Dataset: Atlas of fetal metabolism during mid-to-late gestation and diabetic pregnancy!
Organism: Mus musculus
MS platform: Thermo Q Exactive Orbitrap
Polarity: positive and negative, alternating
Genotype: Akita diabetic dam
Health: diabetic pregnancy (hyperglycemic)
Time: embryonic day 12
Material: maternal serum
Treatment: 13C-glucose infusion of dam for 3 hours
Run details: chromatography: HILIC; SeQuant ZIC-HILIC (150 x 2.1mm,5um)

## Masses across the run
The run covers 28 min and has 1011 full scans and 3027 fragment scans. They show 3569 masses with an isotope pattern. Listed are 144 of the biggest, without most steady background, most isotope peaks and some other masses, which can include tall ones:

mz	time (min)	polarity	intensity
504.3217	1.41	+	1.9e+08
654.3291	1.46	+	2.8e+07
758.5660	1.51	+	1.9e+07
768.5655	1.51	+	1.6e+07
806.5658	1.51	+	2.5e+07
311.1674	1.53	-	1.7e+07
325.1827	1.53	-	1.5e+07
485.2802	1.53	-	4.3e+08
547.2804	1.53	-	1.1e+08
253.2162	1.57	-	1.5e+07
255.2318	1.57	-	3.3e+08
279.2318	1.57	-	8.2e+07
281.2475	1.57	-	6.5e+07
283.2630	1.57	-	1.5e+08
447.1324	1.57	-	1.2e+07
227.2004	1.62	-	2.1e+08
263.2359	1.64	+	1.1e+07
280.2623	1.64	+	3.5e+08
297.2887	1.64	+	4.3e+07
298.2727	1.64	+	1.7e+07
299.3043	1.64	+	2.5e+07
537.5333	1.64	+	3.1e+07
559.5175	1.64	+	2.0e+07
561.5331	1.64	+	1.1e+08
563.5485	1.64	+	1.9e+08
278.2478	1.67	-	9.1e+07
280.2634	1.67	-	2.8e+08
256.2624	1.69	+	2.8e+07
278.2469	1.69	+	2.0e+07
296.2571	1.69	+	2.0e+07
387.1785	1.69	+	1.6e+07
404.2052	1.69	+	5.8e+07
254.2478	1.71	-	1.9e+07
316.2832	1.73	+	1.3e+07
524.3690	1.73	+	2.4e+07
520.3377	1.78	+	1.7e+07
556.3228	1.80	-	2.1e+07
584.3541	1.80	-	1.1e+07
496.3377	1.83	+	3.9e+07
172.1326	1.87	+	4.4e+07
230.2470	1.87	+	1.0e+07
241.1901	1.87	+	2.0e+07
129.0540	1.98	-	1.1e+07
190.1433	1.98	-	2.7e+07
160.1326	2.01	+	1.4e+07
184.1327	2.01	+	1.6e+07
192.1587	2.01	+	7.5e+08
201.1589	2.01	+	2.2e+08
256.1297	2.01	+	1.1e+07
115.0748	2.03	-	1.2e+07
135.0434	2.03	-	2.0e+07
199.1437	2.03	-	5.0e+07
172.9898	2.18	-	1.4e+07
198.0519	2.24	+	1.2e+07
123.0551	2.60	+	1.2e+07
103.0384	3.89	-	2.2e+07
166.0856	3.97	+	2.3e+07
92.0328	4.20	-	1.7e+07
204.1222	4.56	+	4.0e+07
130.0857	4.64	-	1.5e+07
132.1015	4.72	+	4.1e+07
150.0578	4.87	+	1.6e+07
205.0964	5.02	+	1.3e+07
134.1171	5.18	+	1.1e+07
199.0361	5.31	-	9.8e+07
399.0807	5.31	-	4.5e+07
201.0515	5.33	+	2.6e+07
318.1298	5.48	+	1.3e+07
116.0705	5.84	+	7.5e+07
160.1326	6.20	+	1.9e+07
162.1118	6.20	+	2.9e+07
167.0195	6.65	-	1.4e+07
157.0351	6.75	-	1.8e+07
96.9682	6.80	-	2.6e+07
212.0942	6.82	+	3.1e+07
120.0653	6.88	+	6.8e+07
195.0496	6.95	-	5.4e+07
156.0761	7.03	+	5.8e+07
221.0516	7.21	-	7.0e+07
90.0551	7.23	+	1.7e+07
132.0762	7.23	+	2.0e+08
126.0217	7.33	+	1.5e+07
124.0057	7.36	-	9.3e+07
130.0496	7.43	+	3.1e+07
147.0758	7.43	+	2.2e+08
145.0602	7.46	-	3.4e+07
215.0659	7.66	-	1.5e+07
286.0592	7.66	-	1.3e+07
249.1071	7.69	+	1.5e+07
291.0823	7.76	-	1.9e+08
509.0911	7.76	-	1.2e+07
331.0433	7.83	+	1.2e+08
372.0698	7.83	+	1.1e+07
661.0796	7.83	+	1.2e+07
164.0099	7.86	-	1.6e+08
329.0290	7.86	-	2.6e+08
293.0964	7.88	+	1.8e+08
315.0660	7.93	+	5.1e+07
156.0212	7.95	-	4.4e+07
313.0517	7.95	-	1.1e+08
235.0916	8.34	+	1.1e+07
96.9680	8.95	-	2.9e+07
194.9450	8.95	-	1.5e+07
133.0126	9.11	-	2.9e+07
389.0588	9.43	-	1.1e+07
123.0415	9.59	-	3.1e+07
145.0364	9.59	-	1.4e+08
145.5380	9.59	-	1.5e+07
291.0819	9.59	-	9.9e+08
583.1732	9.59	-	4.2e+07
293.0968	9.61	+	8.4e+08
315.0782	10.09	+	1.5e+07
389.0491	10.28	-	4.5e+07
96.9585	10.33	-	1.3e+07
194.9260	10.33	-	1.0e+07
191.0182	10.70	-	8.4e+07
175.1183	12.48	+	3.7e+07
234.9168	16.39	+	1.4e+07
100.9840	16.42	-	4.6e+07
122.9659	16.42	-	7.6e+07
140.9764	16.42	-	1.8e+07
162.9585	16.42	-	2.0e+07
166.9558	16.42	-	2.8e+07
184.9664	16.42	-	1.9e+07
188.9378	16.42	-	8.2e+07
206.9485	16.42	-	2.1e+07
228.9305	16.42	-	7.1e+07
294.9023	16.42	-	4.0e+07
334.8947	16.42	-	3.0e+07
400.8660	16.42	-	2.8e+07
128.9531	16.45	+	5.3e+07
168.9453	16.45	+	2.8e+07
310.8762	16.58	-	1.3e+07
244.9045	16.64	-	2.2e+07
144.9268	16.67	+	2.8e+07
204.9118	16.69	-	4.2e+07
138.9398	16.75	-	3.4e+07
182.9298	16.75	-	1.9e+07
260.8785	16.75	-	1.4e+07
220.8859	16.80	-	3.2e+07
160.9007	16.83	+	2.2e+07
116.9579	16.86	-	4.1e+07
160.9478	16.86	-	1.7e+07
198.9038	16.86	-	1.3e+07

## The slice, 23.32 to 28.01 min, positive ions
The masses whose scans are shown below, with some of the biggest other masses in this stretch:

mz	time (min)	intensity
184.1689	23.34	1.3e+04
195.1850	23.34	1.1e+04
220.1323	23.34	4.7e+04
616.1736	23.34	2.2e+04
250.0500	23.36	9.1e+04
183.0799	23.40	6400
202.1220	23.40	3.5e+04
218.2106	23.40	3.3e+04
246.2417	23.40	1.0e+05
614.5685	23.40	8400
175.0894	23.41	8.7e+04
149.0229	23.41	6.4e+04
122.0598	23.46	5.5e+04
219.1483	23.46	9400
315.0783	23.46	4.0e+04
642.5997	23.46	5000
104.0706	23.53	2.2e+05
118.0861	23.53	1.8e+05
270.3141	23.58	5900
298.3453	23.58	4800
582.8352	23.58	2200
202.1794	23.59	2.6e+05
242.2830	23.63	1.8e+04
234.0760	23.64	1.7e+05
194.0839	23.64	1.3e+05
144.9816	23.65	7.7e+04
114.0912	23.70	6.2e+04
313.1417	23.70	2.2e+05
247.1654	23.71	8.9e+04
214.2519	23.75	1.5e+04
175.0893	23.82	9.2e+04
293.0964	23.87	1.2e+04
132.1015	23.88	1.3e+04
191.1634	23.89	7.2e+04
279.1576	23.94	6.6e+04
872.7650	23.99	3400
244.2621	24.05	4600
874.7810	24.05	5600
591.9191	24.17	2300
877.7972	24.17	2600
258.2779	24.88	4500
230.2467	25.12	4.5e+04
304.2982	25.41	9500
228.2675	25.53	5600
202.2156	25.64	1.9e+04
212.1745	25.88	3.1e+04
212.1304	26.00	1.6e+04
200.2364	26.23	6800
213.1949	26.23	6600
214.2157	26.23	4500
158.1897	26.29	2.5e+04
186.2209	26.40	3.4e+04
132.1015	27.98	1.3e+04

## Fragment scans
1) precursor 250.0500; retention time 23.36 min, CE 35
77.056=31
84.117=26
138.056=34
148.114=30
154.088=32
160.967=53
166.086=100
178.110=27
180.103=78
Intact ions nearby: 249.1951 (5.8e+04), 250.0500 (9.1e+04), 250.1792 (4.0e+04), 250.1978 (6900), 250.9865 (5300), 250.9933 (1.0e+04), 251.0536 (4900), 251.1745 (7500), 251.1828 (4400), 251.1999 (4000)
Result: Ion formula probably C7H17KNO4S+. This ion alone may not settle the call. Much of the strong signal is not assigned to this ion.

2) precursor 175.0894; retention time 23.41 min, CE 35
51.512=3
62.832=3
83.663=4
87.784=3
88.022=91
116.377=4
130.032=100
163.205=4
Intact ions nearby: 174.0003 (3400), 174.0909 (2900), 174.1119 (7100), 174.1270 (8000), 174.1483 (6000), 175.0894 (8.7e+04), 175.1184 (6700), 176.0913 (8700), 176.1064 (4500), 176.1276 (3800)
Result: Ion formula probably C7H15N2OS+.
Annotated peaks: 130.032: C5H8NOS+ loss of C2H7N | 88.022: C3H6NS+ loss of C4H9NO
Chance of each structure for C7H14N2OS [M+H]+: 35% N,N-dimethylmorpholine-4-carbothioamide, CN(C)C(=S)N1CCOCC1 | 65% other

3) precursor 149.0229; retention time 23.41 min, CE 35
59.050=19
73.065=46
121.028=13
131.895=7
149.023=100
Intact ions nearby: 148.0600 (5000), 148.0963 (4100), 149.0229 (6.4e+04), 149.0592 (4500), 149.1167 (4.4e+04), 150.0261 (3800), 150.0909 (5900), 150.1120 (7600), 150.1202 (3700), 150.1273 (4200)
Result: Ion formula probably C8H5O3+.

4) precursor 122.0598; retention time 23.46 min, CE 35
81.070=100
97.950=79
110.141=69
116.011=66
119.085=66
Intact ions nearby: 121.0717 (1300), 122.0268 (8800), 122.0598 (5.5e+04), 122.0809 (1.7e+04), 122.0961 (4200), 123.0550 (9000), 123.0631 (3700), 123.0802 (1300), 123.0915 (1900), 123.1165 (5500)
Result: Ion formula probably C7H8NO+. Much of the strong signal is not assigned to this ion.

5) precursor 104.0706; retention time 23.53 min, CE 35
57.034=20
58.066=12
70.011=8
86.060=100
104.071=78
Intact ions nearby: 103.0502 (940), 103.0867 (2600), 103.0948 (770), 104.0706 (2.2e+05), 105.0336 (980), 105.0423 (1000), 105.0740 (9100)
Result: Tentatively 3-aminoisobutanoic acid, CC(CN)C(=O)O (C4H9NO2, [M+H]+).
Annotated peaks: 104.071: C4H10NO2+ (precursor) | 86.060: C4H8NO+ loss of H2O | 58.066: C3H8N+ loss of CH2O2 | 57.034: C3H5O+ loss of CH5NO
Chance of each structure for C4H9NO2 [M+H]+: 62% 3-aminoisobutanoic acid, CC(CN)C(=O)O | 38% other

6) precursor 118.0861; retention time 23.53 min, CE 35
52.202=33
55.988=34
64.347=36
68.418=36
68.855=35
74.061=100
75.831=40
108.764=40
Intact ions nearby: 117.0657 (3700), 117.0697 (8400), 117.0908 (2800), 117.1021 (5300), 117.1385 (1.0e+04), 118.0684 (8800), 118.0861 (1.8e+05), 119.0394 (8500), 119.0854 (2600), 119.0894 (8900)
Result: Composition C5H12NO2+; not identified further. A better scan would help confirm this. Much of the strong signal is not assigned to this ion.

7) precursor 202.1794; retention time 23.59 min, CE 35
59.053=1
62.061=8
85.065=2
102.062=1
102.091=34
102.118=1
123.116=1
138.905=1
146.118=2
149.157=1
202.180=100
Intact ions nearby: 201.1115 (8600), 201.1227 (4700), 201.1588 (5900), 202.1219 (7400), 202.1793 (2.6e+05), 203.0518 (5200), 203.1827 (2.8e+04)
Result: Likely 4-Hydroxy-1-(2-hydroxyethyl)-2,2,6,6-tetramethylpiperidine, CC1(C)CC(O)CC(C)(C)N1CCO (C11H23NO2, [M+H]+). Likely class: Piperidines.
Annotated peaks: 202.180: C11H24NO2+ (precursor) | 146.118: C7H16NO2+ loss of C4H8 | 102.091: C5H12NO+ loss of C6H12O | 85.065: C5H9O+ loss of C6H15NO | 62.061: C2H8NO+ loss of C9H16O
Chance of each structure for C11H23NO2 [M+H]+: 78% 4-Hydroxy-1-(2-hydroxyethyl)-2,2,6,6-tetramethylpiperidine, CC1(C)CC(O)CC(C)(C)N1CCO | 4% 1-(2-hydroxyethyl)-2,2,5,6-tetramethylpiperidin-4-ol, CC1C(O)CC(C)(C)N(CCO)C1C | 4% 1-(2-hydroxyethyl)-2,2,5,5-tetramethylpiperidin-4-ol, CC1(C)CN(CCO)C(C)(C)CC1O | 14% other

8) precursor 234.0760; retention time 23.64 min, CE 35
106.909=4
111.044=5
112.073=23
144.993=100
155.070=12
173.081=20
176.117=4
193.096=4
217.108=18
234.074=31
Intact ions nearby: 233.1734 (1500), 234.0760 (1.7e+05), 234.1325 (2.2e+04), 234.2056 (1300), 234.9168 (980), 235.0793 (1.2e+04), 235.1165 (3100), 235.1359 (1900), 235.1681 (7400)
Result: Tentatively C[N+](C)(CCO)CCCS(=O)(=O)[O-] (C7H17NO4S, [M+Na]+). Likely class: Organic sulfonic acids and derivatives.
Annotated peaks: 234.074: C7H17NNaO4S+ (precursor) | 144.993: C3H6NaO3S+ loss of C4H11NO | 112.073: C4H11NNaO+ loss of C3H6O3S | 111.044: C6H7O2+
Chance of each structure for C7H17NO4S [M+Na]+: 59% C[N+](C)(CCO)CCCS(=O)(=O)[O-] | 41% other

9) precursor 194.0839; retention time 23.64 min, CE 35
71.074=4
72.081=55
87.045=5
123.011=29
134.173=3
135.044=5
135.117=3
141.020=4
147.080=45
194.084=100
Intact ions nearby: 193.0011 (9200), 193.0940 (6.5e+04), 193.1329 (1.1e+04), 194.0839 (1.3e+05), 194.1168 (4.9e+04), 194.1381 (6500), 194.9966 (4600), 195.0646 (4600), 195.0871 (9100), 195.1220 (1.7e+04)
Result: C7H16NO3S+; most likely C7H17NO4S as [M+H-H2O]+. No structure assigned. A better scan would help confirm this.
Annotated peaks: 194.084: C7H16NO3S+ (precursor) | 123.011: C3H7O3S+ loss of C4H9N | 87.045: C4H7O2+ loss of C3H9NOS | 72.081: C4H10N+ loss of C3H6O3S
Chance of each structure for C7H17NO4S [M+H-H2O]+: 32% 3-[2-hydroxypropyl(methyl)amino]propane-1-sulfonic acid, CC(O)CN(C)CCCS(=O)(=O)O | 68% other

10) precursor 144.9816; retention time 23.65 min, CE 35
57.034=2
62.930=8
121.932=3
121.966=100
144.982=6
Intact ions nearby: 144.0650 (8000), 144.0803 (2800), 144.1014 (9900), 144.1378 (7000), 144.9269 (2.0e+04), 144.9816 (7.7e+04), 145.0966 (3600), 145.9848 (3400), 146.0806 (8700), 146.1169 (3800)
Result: Likely inorganic or metal-containing ion.

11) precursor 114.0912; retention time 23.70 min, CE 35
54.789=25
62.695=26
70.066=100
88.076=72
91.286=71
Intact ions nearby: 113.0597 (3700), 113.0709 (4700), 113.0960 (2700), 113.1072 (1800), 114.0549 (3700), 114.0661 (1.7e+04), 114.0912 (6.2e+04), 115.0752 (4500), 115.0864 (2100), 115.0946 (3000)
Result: C6H12NO+; most likely C6H11NO as [M+H]+. No structure assigned.
Annotated peaks: 88.076: C4H10NO+ loss of C2H2 | 70.066: C4H8N+ loss of C2H4O
Chance of each structure for C6H13NO2 [M+H-H2O]+: 16% 4-(2-Hydroxyethyl)morpholine, OCCN1CCOCC1 | 84% other

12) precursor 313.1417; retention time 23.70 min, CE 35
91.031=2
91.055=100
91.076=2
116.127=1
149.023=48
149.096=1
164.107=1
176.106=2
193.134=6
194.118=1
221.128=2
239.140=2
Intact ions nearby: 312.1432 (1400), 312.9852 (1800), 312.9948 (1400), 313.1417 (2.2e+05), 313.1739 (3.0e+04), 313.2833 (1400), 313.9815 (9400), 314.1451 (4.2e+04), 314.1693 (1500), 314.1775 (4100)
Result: [M+H]+ of C19H20O4; probably Benzyl butyl phthalate, CCCCOC(=O)c1ccccc1C(=O)OCc1ccccc1 or a near isomer.
Annotated peaks: 149.023: C8H5O3+ loss of C11H16O | 91.055: C7H7+

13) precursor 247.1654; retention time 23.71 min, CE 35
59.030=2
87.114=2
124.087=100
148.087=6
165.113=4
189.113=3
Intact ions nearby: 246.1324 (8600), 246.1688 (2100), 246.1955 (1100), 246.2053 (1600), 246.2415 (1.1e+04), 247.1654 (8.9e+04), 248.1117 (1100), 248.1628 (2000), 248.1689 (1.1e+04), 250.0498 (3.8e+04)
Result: Ion formula probably C12H19N6+.
Annotated peaks: 165.113: C8H13N4+ loss of C4H6N2 | 148.087: C8H10N3+ loss of C4H9N3 | 124.087: C6H10N3+ loss of C6H9N3

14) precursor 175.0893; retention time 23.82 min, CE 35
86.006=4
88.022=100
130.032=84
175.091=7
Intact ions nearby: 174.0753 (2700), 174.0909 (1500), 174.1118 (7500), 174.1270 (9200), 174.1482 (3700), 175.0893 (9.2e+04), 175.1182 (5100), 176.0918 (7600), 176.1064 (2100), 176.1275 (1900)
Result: Tentatively N,N-dimethylmorpholine-4-carbothioamide, CN(C)C(=S)N1CCOCC1 (C7H14N2OS, [M+H]+).
Annotated peaks: 175.091: C7H15N2OS+ (precursor) | 130.032: C5H8NOS+ loss of C2H7N | 88.022: C3H6NS+ loss of C4H9NO | 86.006: C3H4NS+ loss of C4H11NO
Chance of each structure for C7H14N2OS [M+H]+: 60% N,N-dimethylmorpholine-4-carbothioamide, CN(C)C(=S)N1CCOCC1 | 40% other

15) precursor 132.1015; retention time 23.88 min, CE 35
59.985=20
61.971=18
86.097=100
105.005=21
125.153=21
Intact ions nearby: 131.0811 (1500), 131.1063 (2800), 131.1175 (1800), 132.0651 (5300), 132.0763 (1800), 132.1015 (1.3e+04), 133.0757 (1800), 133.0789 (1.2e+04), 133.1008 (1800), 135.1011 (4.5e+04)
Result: C6H14NO2+; most likely C6H13NO2 as [M+H]+. No structure assigned.
Annotated peaks: 86.097: C5H12N+ loss of CH2O2
Chance of each structure for C6H13NO2 [M+H]+: 27% Isoleucine, CCC(C)C(N)C(=O)O | 6% Leucine, CC(C)CC(N)C(=O)O | 67% other

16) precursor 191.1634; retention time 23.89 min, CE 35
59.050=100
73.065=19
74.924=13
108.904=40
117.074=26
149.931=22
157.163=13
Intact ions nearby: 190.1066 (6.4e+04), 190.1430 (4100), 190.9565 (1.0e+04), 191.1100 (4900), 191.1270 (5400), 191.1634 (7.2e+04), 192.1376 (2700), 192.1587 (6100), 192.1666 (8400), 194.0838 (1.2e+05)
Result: C10H23O3+; most likely C10H22O3 as [M+H]+. No structure assigned.
Annotated peaks: 73.065: C4H9O+ loss of C6H14O2 | 59.050: C3H7O+ loss of C7H16O2

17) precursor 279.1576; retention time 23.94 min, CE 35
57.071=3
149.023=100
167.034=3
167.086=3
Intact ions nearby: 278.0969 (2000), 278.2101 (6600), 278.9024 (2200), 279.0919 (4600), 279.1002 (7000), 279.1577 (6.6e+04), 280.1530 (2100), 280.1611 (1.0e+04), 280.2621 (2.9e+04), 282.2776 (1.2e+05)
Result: C16H23O4+; most likely C16H22O4 as [M+H]+. No structure assigned.
Annotated peaks: 149.023: C8H5O3+ loss of C8H18O
Chance of each structure for C16H22O4 [M+H]+: 27% Dibutyl phthalate, CCCCOC(=O)c1ccccc1C(=O)OCCCC | 7% Diisobutyl phthalate, CC(C)COC(=O)c1ccccc1C(=O)OCC(C)C | 6% Octyl hydrogen phthalate, CCCCCCCCOC(=O)c1ccccc1C(=O)O | 60% other

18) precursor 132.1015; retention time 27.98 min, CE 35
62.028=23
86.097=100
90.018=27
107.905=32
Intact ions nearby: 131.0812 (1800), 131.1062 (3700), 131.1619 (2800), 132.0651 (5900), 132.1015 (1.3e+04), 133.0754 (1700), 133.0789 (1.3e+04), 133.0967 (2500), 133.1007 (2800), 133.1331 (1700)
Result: C6H14NO2+; most likely C6H13NO2 as [M+H]+. No structure assigned.
Annotated peaks: 86.097: C5H12N+ loss of CH2O2
Chance of each structure for C6H13NO2 [M+H]+: 27% Isoleucine, CCC(C)C(N)C(=O)O | 6% Leucine, CC(C)CC(N)C(=O)O | 67% other

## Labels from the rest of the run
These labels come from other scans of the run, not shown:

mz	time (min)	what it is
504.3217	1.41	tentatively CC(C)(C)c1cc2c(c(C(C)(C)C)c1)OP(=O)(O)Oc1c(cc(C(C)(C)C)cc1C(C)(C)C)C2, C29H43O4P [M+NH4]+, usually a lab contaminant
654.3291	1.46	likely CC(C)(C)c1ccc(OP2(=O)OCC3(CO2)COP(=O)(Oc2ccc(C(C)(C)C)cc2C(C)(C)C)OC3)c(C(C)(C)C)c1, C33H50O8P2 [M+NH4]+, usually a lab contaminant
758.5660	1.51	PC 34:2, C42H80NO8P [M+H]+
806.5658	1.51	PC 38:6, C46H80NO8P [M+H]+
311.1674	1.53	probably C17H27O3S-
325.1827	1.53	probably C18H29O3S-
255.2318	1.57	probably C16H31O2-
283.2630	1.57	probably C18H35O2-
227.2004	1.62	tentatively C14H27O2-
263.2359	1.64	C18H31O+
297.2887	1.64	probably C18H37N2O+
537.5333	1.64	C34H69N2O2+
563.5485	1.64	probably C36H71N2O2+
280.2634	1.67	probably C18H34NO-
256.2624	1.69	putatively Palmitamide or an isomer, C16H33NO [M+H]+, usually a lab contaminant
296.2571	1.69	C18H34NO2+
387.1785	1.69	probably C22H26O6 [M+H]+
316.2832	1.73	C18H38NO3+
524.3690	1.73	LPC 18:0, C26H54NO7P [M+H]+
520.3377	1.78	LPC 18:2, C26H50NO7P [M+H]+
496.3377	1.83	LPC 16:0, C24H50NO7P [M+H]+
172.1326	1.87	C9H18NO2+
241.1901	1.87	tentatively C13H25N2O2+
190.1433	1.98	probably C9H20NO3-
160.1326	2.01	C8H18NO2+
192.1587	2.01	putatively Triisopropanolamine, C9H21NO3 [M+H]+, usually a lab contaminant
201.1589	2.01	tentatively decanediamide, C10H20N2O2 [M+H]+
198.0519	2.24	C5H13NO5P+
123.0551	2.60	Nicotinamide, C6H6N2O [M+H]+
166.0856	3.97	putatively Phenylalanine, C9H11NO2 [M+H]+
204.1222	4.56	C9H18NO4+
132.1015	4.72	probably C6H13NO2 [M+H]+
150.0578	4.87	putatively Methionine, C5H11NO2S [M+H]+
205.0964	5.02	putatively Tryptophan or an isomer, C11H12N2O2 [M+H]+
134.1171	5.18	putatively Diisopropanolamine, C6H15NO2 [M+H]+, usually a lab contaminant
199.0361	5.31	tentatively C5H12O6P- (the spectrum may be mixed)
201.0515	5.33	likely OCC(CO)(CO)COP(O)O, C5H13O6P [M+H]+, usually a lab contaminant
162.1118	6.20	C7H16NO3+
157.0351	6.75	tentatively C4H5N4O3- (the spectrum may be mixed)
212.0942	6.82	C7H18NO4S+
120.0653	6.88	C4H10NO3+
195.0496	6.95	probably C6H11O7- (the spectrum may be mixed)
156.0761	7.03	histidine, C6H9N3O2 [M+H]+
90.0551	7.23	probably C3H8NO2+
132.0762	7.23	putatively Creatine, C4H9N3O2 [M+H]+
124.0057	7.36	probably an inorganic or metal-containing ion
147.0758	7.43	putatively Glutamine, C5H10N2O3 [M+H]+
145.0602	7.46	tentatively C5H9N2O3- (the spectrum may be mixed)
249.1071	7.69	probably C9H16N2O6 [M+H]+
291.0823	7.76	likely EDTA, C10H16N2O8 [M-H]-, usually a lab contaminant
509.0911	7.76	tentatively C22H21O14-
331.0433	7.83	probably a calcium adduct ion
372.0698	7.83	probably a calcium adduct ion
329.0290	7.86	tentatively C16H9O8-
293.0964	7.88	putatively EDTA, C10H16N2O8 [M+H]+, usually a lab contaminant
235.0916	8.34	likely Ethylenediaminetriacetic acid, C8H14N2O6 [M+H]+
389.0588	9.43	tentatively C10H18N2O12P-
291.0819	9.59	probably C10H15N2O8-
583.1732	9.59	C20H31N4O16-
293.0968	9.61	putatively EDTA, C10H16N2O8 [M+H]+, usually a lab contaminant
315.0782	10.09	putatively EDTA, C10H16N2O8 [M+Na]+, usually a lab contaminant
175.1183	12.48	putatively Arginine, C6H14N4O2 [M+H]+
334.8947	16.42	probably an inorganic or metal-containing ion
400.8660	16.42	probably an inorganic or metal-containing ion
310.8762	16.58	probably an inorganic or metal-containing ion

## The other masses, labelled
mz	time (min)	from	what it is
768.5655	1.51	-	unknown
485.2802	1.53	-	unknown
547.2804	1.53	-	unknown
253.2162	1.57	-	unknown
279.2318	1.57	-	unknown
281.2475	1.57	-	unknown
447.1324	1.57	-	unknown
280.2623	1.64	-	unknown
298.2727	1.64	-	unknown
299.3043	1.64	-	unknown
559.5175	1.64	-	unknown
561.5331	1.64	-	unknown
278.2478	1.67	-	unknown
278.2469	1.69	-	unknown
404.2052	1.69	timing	probably [M+NH4]+ of the molecule that gives 387.1785 (C22H26O6)
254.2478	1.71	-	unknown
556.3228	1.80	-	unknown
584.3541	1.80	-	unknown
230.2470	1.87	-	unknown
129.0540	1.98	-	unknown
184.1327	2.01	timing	probably [M+H-NH3]+ of the molecule that gives 201.1589 (tentatively decanediamide)
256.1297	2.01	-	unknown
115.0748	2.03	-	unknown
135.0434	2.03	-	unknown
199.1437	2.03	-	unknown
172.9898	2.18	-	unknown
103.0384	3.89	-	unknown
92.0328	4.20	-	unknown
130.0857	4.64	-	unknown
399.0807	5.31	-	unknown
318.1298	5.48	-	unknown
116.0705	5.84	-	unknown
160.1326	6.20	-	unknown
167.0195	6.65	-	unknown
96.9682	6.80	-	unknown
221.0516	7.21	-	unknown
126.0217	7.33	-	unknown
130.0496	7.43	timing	probably [M+H-NH3]+ of the molecule that gives 147.0758 (putatively Glutamine)
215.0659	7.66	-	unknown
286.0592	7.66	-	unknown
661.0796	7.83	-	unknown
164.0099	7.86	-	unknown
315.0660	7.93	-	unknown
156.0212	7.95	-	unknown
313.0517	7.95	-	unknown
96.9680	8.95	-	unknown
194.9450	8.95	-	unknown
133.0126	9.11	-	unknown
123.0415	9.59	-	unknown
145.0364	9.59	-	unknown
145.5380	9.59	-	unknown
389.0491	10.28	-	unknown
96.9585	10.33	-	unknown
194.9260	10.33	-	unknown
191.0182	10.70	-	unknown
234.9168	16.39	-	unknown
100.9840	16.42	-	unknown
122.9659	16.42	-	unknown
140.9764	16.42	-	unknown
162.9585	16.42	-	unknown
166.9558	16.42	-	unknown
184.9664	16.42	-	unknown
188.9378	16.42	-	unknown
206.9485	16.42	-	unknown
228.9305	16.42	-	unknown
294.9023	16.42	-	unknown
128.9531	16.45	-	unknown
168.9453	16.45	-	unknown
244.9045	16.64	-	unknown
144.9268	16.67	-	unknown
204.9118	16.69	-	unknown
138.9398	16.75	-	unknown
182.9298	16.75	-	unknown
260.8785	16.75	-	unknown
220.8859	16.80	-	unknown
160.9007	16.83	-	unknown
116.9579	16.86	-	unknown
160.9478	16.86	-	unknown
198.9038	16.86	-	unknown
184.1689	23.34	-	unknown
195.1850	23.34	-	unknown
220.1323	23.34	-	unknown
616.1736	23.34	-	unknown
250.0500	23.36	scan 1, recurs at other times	tentatively C7H17KNO4S+ (the spectrum may be mixed) (perhaps background, or a peak's tail)
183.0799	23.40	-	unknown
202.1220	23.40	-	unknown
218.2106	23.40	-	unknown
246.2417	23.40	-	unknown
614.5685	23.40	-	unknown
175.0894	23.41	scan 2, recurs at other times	tentatively C7H15N2OS+ (perhaps background, or a peak's tail)
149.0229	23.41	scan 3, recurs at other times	tentatively C8H5O3+ (perhaps background, or a peak's tail)
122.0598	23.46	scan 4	tentatively C7H8NO+ (the spectrum may be mixed)
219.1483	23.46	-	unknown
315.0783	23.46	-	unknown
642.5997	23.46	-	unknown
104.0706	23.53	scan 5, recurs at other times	tentatively 3-aminoisobutanoic acid, C4H9NO2 [M+H]+ (perhaps background, or a peak's tail)
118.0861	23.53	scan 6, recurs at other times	probably C5H12NO2+ (the spectrum may be mixed) (perhaps background, or a peak's tail)
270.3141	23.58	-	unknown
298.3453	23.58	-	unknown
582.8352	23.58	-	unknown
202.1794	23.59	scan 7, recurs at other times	likely 4-Hydroxy-1-(2-hydroxyethyl)-2,2,6,6-tetramethylpiperidine, C11H23NO2 [M+H]+, usually a lab contaminant (perhaps background, or a peak's tail)
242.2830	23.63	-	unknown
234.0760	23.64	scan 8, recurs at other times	tentatively C[N+](C)(CCO)CCCS(=O)(=O)[O-], C7H17NO4S [M+Na]+, usually a lab contaminant (perhaps background, or a peak's tail)
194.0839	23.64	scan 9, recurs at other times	probably C7H17NO4S [M+H-H2O]+ (perhaps background, or a peak's tail)
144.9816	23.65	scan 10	probably an inorganic or metal-containing ion
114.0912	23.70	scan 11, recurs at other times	probably C6H11NO [M+H]+ (perhaps background, or a peak's tail)
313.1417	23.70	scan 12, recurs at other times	likely Benzyl butyl phthalate or an isomer, C19H20O4 [M+H]+, usually a lab contaminant (perhaps background, or a peak's tail)
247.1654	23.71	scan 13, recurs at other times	tentatively C12H19N6+ (perhaps background, or a peak's tail)
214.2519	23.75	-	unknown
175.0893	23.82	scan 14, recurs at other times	tentatively N,N-dimethylmorpholine-4-carbothioamide, C7H14N2OS [M+H]+ (perhaps background, or a peak's tail)
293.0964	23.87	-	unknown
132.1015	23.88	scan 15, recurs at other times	probably C6H13NO2 [M+H]+ (perhaps background, or a peak's tail)
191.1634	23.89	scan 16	probably C10H22O3 [M+H]+
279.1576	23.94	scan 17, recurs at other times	probably C16H22O4 [M+H]+ (perhaps background, or a peak's tail)
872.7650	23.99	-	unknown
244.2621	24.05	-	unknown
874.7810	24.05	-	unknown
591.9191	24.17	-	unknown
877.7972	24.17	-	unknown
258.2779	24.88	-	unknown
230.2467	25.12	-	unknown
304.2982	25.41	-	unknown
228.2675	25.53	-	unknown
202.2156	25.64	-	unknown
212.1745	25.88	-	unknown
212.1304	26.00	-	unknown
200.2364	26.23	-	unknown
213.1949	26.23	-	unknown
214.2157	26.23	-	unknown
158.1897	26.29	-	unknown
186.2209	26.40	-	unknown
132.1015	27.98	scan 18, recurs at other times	probably C6H13NO2 [M+H]+ (perhaps background, or a peak's tail)

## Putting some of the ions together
- At 1.69 min, 2 masses probably come from one molecule, C22H26O6: 387.1785 [M+H]+ and 404.2052 [M+NH4]+.
- At 2.01 min, 2 masses probably come from one molecule, tentatively decanediamide (C10H20N2O2): 201.1589 [M+H]+ and 184.1327 [M+H-NH3]+.
- At 7.43 min, 2 masses probably come from one molecule, putatively Glutamine (C5H10N2O3): 147.0758 [M+H]+ and 130.0496 [M+H-NH3]+.